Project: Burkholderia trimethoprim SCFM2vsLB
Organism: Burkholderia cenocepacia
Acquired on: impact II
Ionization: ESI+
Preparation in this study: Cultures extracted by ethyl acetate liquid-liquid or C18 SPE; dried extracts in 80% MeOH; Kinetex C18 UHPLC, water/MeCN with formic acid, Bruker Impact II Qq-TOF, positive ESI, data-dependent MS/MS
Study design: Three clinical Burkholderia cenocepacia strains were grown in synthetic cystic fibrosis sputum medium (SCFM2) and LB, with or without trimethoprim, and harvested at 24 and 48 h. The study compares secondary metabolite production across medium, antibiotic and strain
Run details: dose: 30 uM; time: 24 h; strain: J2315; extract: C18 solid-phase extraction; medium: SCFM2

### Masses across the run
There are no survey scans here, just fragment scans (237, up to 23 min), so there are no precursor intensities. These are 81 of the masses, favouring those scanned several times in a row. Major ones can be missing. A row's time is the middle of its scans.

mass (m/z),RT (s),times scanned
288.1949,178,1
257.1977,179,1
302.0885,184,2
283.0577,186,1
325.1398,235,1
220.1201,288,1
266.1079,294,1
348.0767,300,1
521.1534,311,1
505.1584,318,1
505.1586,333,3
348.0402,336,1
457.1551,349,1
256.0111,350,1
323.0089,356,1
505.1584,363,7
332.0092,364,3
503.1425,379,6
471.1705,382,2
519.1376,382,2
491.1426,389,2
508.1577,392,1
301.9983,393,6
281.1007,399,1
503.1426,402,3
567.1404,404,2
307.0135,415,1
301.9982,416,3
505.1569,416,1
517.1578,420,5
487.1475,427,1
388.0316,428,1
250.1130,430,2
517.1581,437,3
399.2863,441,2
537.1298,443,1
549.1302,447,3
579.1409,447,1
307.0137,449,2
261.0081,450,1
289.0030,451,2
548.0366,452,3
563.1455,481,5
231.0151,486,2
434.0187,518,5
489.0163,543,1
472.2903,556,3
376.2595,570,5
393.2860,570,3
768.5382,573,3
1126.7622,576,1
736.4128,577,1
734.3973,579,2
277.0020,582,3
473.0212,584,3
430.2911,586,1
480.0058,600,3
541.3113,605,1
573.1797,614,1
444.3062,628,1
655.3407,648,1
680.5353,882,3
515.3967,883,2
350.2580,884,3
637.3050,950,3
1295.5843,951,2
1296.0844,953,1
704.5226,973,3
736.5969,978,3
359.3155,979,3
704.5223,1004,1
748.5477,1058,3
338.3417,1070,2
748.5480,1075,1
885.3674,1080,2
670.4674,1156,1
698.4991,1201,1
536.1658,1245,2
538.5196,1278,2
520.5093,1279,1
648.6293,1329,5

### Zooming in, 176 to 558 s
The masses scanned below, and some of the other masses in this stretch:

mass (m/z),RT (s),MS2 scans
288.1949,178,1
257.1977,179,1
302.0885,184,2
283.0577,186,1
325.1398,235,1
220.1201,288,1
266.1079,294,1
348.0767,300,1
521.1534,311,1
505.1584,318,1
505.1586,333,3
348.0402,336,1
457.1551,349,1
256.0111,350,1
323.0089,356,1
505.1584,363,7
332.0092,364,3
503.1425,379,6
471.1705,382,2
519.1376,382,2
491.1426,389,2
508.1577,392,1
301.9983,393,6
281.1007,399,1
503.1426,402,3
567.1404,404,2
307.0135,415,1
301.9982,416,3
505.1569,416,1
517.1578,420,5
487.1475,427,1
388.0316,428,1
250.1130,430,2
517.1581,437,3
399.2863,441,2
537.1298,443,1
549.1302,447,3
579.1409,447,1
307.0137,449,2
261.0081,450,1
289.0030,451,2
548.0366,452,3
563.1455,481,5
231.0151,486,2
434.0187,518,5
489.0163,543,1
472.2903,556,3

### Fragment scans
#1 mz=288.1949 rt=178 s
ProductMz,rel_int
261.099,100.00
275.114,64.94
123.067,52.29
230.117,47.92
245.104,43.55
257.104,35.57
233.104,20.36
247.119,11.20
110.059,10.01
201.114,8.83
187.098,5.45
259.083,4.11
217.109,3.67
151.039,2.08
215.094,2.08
Ion formula probably C13H26N3O4+. Much of the strong signal is not assigned to this ion.

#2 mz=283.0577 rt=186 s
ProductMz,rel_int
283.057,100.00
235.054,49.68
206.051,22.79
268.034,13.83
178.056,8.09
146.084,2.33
Mass differences fit CH4S to 235.054. Ranked ion formulas (unconfirmed): C11H11N2O7+ 0.18.

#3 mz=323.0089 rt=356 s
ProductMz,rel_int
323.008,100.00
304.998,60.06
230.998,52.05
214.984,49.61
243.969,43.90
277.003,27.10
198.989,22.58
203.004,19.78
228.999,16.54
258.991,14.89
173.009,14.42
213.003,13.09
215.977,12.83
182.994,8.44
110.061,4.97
Likely metal adduct ion.

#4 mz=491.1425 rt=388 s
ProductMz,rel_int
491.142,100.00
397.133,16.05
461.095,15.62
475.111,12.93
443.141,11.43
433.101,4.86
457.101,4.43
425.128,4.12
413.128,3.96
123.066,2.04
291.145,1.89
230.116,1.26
Mass differences fit CH4S to 443.141. Ranked ion formulas (unconfirmed): C20H27O14+ 0.21.

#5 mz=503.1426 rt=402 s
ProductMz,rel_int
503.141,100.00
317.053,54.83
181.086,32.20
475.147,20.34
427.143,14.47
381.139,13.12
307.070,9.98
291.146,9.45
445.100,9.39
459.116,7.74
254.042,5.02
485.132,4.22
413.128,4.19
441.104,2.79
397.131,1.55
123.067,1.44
Ion C23H27N4O5S2+, likely [M+H]+ of C23H26N4O5S2; structure open.
Annotated peaks: m/z 181.086 C10H13O3+ | m/z 441.104 C21H21N4O3S2+ loss of C2H6O2 | m/z 445.100 C20H21N4O4S2+ loss of C3H6O | m/z 459.116 C21H23N4O4S2+ loss of C2H4O | m/z 475.147 C22H27N4O4S2+ loss of CO | m/z 485.132 C23H25N4O4S2+ loss of H2O | m/z 503.141 C23H27N4O5S2+ (precursor)

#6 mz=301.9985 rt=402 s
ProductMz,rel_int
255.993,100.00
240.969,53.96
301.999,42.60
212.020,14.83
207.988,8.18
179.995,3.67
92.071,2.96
Likely metal adduct ion.

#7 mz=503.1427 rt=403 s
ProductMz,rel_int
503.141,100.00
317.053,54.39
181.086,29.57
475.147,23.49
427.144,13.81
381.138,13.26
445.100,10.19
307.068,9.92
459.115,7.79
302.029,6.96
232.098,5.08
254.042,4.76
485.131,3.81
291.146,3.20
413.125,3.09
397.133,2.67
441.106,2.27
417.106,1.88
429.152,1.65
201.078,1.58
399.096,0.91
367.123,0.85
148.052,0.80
Ion C23H27N4O5S2+, likely [M+H]+ of C23H26N4O5S2; structure open.
Annotated peaks: m/z 181.086 C10H13O3+ | m/z 413.125 C20H21N4O4S+ loss of C3H6OS | m/z 441.106 C21H21N4O3S2+ loss of C2H6O2 | m/z 445.100 C20H21N4O4S2+ loss of C3H6O | m/z 459.115 C21H23N4O4S2+ loss of C2H4O | m/z 475.147 C22H27N4O4S2+ loss of CO | m/z 485.131 C23H25N4O4S2+ loss of H2O | m/z 503.141 C23H27N4O5S2+ (precursor)

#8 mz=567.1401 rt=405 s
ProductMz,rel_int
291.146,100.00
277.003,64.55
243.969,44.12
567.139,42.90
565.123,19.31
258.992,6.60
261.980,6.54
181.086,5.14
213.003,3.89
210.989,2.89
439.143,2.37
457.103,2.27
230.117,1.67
Ranked ion formulas (unconfirmed): C25H27O15+ 0.14.

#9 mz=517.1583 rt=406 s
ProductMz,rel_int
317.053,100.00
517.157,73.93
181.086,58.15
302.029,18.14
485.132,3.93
Ion formula probably C24H29N4O5S2+. A better scan would help confirm this.
Annotated peaks: m/z 181.086 C10H13O3+ | m/z 517.157 C24H29N4O5S2+ (precursor)

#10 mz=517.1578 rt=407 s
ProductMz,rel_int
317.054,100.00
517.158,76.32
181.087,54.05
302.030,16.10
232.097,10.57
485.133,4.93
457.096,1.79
Ion formula probably C24H29N4O5S2+.
Annotated peaks: m/z 181.087 C10H13O3+ | m/z 302.030 C15H12NO2S2+ | m/z 485.133 C23H25N4O4S2+ loss of CH4O | m/z 517.158 C24H29N4O5S2+ (precursor)

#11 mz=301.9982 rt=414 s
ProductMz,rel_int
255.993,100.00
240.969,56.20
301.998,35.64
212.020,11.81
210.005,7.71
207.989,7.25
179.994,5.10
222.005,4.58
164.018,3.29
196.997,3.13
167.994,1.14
Likely metal adduct ion.

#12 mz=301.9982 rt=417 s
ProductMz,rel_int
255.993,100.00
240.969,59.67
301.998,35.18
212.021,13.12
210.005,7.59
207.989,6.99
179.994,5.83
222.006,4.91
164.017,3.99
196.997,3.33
Likely metal adduct ion.

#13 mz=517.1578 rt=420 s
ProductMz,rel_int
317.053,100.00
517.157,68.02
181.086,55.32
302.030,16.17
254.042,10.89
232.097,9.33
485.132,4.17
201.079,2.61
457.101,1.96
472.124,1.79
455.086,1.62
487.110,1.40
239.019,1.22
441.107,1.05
Ion formula probably C24H29N4O5S2+.
Annotated peaks: m/z 181.086 C10H13O3+ | m/z 485.132 C23H25N4O4S2+ loss of CH4O | m/z 517.157 C24H29N4O5S2+ (precursor)

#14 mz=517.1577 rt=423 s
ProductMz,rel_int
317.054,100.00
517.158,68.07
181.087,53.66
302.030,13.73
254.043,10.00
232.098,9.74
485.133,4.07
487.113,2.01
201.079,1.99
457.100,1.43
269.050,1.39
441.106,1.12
Ion formula probably C24H29N4O5S2+.
Annotated peaks: m/z 181.087 C10H13O3+ | m/z 302.030 C15H12NO2S2+ | m/z 485.133 C23H25N4O4S2+ loss of CH4O | m/z 517.158 C24H29N4O5S2+ (precursor)

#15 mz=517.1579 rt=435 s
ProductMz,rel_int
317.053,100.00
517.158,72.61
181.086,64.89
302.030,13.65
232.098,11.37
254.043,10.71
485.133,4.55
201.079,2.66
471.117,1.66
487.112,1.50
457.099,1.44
Ion formula probably C24H29N4O5S2+.
Annotated peaks: m/z 181.086 C10H13O3+ | m/z 485.133 C23H25N4O4S2+ loss of CH4O | m/z 517.158 C24H29N4O5S2+ (precursor)

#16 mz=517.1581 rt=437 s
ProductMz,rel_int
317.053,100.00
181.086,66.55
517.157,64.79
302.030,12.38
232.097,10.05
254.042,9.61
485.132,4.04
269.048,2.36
Ion formula probably C24H29N4O5S2+.
Annotated peaks: m/z 181.086 C10H13O3+ | m/z 232.097 C13H14NO3+ | m/z 485.132 C23H25N4O4S2+ loss of CH4O | m/z 517.157 C24H29N4O5S2+ (precursor)

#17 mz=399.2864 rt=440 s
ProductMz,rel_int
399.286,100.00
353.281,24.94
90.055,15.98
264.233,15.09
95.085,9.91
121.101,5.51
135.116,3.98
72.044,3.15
Ion C21H39N2O5+, likely [M+H]+ of C21H38N2O5; structure open.
Annotated peaks: m/z 72.044 C3H6NO+ | m/z 90.055 C3H8NO2+ | m/z 95.085 C7H11+ | m/z 121.101 C9H13+ | m/z 135.116 C10H15+ | m/z 264.233 C17H30NO+ loss of C4H9NO4 | m/z 353.281 C20H37N2O3+ loss of CH2O2 | m/z 399.286 C21H39N2O5+ (precursor)

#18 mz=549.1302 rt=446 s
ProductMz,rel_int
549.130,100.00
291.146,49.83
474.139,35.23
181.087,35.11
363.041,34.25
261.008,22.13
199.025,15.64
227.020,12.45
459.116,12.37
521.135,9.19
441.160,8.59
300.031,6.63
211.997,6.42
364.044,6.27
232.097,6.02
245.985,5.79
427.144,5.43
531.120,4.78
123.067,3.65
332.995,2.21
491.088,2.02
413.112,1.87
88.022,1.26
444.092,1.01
Ion formula probably C24H29N4O5S3+.
Annotated peaks: m/z 181.087 C10H13O3+ | m/z 491.088 C21H23N4O4S3+ loss of C3H6O | m/z 521.135 C23H29N4O4S3+ loss of CO | m/z 531.120 C24H27N4O4S3+ loss of H2O | m/z 549.130 C24H29N4O5S3+ (precursor)

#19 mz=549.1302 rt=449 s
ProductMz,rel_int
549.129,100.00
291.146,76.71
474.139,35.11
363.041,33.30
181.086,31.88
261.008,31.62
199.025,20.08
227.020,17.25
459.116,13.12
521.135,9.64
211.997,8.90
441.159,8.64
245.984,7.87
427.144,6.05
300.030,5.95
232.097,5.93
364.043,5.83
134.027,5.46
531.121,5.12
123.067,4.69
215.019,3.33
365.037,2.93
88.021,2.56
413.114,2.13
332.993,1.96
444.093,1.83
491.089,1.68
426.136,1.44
Ion formula probably C24H29N4O5S3+.
Annotated peaks: m/z 134.027 C4H8NO2S+ | m/z 181.086 C10H13O3+ | m/z 232.097 C13H14NO3+ | m/z 521.135 C23H29N4O4S3+ loss of CO | m/z 531.121 C24H27N4O4S3+ loss of H2O | m/z 549.129 C24H29N4O5S3+ (precursor)

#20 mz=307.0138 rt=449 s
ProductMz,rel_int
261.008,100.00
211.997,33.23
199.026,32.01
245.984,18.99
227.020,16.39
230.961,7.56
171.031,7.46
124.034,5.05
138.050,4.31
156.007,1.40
C11H14O4S3, [M+H]+, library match (level 2). SMILES CSc1c(O)c(SC)c(SC)c(O)c1CC(=O)O.
Annotated peaks: m/z 171.031 C8H11S2+ loss of C3H4O4S | m/z 230.961 C8H7O2S3+ loss of C3H8O2 | m/z 261.008 C10H13O2S3+ loss of CH2O2

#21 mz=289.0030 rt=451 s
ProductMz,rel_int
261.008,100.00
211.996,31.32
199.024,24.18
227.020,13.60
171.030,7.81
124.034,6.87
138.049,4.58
Comes out with scan 20, and the two masses fit one molecule, C11H14O4S3, as [M+H]+ there and [M+H-H2O]+ here. The ion is then C11H13O3S3+.
Annotated peaks: m/z 171.030 C8H11S2+ loss of C3H2O3S | m/z 199.024 C9H11OS2+ loss of C2H2O2S | m/z 227.020 C10H11O2S2+ loss of CH2OS | m/z 261.008 C10H13O2S3+ loss of CO
Possible structures for C11H14O4S3 [M+H-H2O]+ (probability): 11% CSc1c(O)c(SC)c(SC)c(O)c1CC(=O)O | 89% not listed

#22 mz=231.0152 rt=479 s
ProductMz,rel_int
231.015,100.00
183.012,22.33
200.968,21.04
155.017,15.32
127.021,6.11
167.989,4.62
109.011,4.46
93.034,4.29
Mass differences fit CH4S to 183.012. Ranked ion formulas (unconfirmed): C9H11O3S2+ 0.62; C8H7O8+ 0.13. If right, neutral C9H10O3S2, [M+H]+. Assuming C9H11O3S2+: fragment formulas: 200.968 C7H5O3S2+, 155.017 C7H7O2S+, 127.021 C6H7OS+, 109.011 C6H5S+, 93.034 C6H5O+.

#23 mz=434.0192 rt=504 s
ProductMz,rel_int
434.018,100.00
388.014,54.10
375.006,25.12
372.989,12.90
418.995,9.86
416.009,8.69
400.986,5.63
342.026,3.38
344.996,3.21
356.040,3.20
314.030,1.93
Mass differences fit H2O to 416.009, CH2O2 to 388.014. Ranked ion formulas (unconfirmed): C18H14NO8P2+ 0.12.

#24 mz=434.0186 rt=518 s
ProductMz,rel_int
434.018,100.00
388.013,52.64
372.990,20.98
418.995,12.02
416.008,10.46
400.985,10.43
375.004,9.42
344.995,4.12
Mass differences fit H2O to 416.008, CH2O2 to 388.013. Ranked ion formulas (unconfirmed): C14H12NO15+ 0.51; C12H13NNaO15+ 0.35. Assuming C14H12NO15+: fragment formulas: 416.008 C14H10NO14+, 388.013 C13H10NO13+.

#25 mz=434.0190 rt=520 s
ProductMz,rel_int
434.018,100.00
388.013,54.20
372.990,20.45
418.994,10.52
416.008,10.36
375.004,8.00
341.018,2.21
Mass differences fit H2O to 416.008, CH2O2 to 388.013. Ranked ion formulas (unconfirmed): C14H12NO15+ 0.51; C12H13NNaO15+ 0.29; C20H14Cl2NO6+ 0.10. Assuming C14H12NO15+: assigned ions: 416.008 C14H10NO14+, 388.013 C13H10NO13+.

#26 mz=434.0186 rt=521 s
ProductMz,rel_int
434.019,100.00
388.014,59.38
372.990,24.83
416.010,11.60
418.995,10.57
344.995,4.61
Mass differences fit H2O to 416.010, CH2O2 to 388.014. Ranked ion formulas (unconfirmed): C14H12NO15+ 0.44; C12H13NNaO15+ 0.39.

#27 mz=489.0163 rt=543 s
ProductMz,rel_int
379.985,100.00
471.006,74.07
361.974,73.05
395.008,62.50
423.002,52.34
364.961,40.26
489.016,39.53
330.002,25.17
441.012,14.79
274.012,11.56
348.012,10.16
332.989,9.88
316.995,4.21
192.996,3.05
Mass differences fit H2O to 471.006. Ranked ion formulas (unconfirmed): C17H13O17+ 0.72; C14H17O17S+ 0.09. Assuming C17H13O17+: assigned product ions: 471.006 C17H11O16+, 423.002 C13H11O16+.

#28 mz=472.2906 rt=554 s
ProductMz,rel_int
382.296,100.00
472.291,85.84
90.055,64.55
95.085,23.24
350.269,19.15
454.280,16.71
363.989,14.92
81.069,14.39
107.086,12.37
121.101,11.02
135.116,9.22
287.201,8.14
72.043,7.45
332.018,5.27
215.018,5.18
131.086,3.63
Ion C24H42NO8+, likely [M+H]+ of C24H41NO8; structure open. A better scan would help confirm this.
Annotated peaks: m/z 72.043 C3H6NO+ | m/z 81.069 C6H9+ | m/z 90.055 C3H8NO2+ | m/z 95.085 C7H11+ | m/z 107.086 C8H11+ | m/z 121.101 C9H13+ | m/z 135.116 C10H15+ | m/z 215.018 C8H7O7+ | m/z 350.269 C21H36NO3+ loss of C3H6O5 | m/z 382.296 C22H40NO4+ loss of C2H2O4 | m/z 454.280 C24H40NO7+ loss of H2O | m/z 472.291 C24H42NO8+ (precursor)

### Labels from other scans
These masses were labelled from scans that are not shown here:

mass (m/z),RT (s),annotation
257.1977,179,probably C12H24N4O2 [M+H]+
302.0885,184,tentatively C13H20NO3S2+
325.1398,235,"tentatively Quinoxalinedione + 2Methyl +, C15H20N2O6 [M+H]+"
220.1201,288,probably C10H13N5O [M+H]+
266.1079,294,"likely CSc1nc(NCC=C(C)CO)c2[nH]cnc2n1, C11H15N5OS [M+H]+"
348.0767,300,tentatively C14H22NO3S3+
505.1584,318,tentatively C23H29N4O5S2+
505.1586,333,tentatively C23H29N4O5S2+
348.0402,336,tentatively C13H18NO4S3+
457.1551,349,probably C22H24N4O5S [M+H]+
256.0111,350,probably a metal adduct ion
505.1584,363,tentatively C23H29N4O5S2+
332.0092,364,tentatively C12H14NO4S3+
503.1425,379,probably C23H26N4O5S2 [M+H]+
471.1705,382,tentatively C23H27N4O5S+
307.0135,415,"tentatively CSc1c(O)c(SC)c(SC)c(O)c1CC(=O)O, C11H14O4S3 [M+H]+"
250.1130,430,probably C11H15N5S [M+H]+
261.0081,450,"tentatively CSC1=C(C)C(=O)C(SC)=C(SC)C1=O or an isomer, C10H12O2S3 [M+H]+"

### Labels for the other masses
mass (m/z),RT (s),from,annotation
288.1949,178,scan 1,tentatively C13H26N3O4+ (the spectrum may be mixed)
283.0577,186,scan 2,unassigned
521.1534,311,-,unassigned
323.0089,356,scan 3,probably a metal adduct ion
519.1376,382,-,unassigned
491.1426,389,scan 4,unassigned
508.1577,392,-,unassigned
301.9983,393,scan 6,probably a metal adduct ion
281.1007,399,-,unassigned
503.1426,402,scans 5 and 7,probably C23H26N4O5S2 [M+H]+
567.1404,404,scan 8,unassigned
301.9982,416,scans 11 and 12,probably a metal adduct ion
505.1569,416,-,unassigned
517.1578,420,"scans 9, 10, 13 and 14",tentatively C24H29N4O5S2+
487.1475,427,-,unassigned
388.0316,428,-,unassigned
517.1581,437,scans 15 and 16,tentatively C24H29N4O5S2+
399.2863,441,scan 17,probably C21H38N2O5 [M+H]+
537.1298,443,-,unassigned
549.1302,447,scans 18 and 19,tentatively C24H29N4O5S3+
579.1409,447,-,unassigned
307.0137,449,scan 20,"putatively CSc1c(O)c(SC)c(SC)c(O)c1CC(=O)O, C11H14O4S3 [M+H]+"
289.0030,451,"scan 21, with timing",probably [M+H-H2O]+ of the molecule that gives 307.0137 (putatively CSc1c(O)c(SC)c(SC)c(O)c1CC(=O)O)
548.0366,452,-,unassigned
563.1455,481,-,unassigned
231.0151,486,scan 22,unassigned
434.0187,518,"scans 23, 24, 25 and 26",unassigned
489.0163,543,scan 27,unassigned
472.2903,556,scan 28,probably C24H41NO8 [M+H]+

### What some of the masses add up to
- At 449 s, 2 masses probably come from one molecule, putatively CSc1c(O)c(SC)c(SC)c(O)c1CC(=O)O (C11H14O4S3): 307.0137 [M+H]+ and 289.0030 [M+H-H2O]+.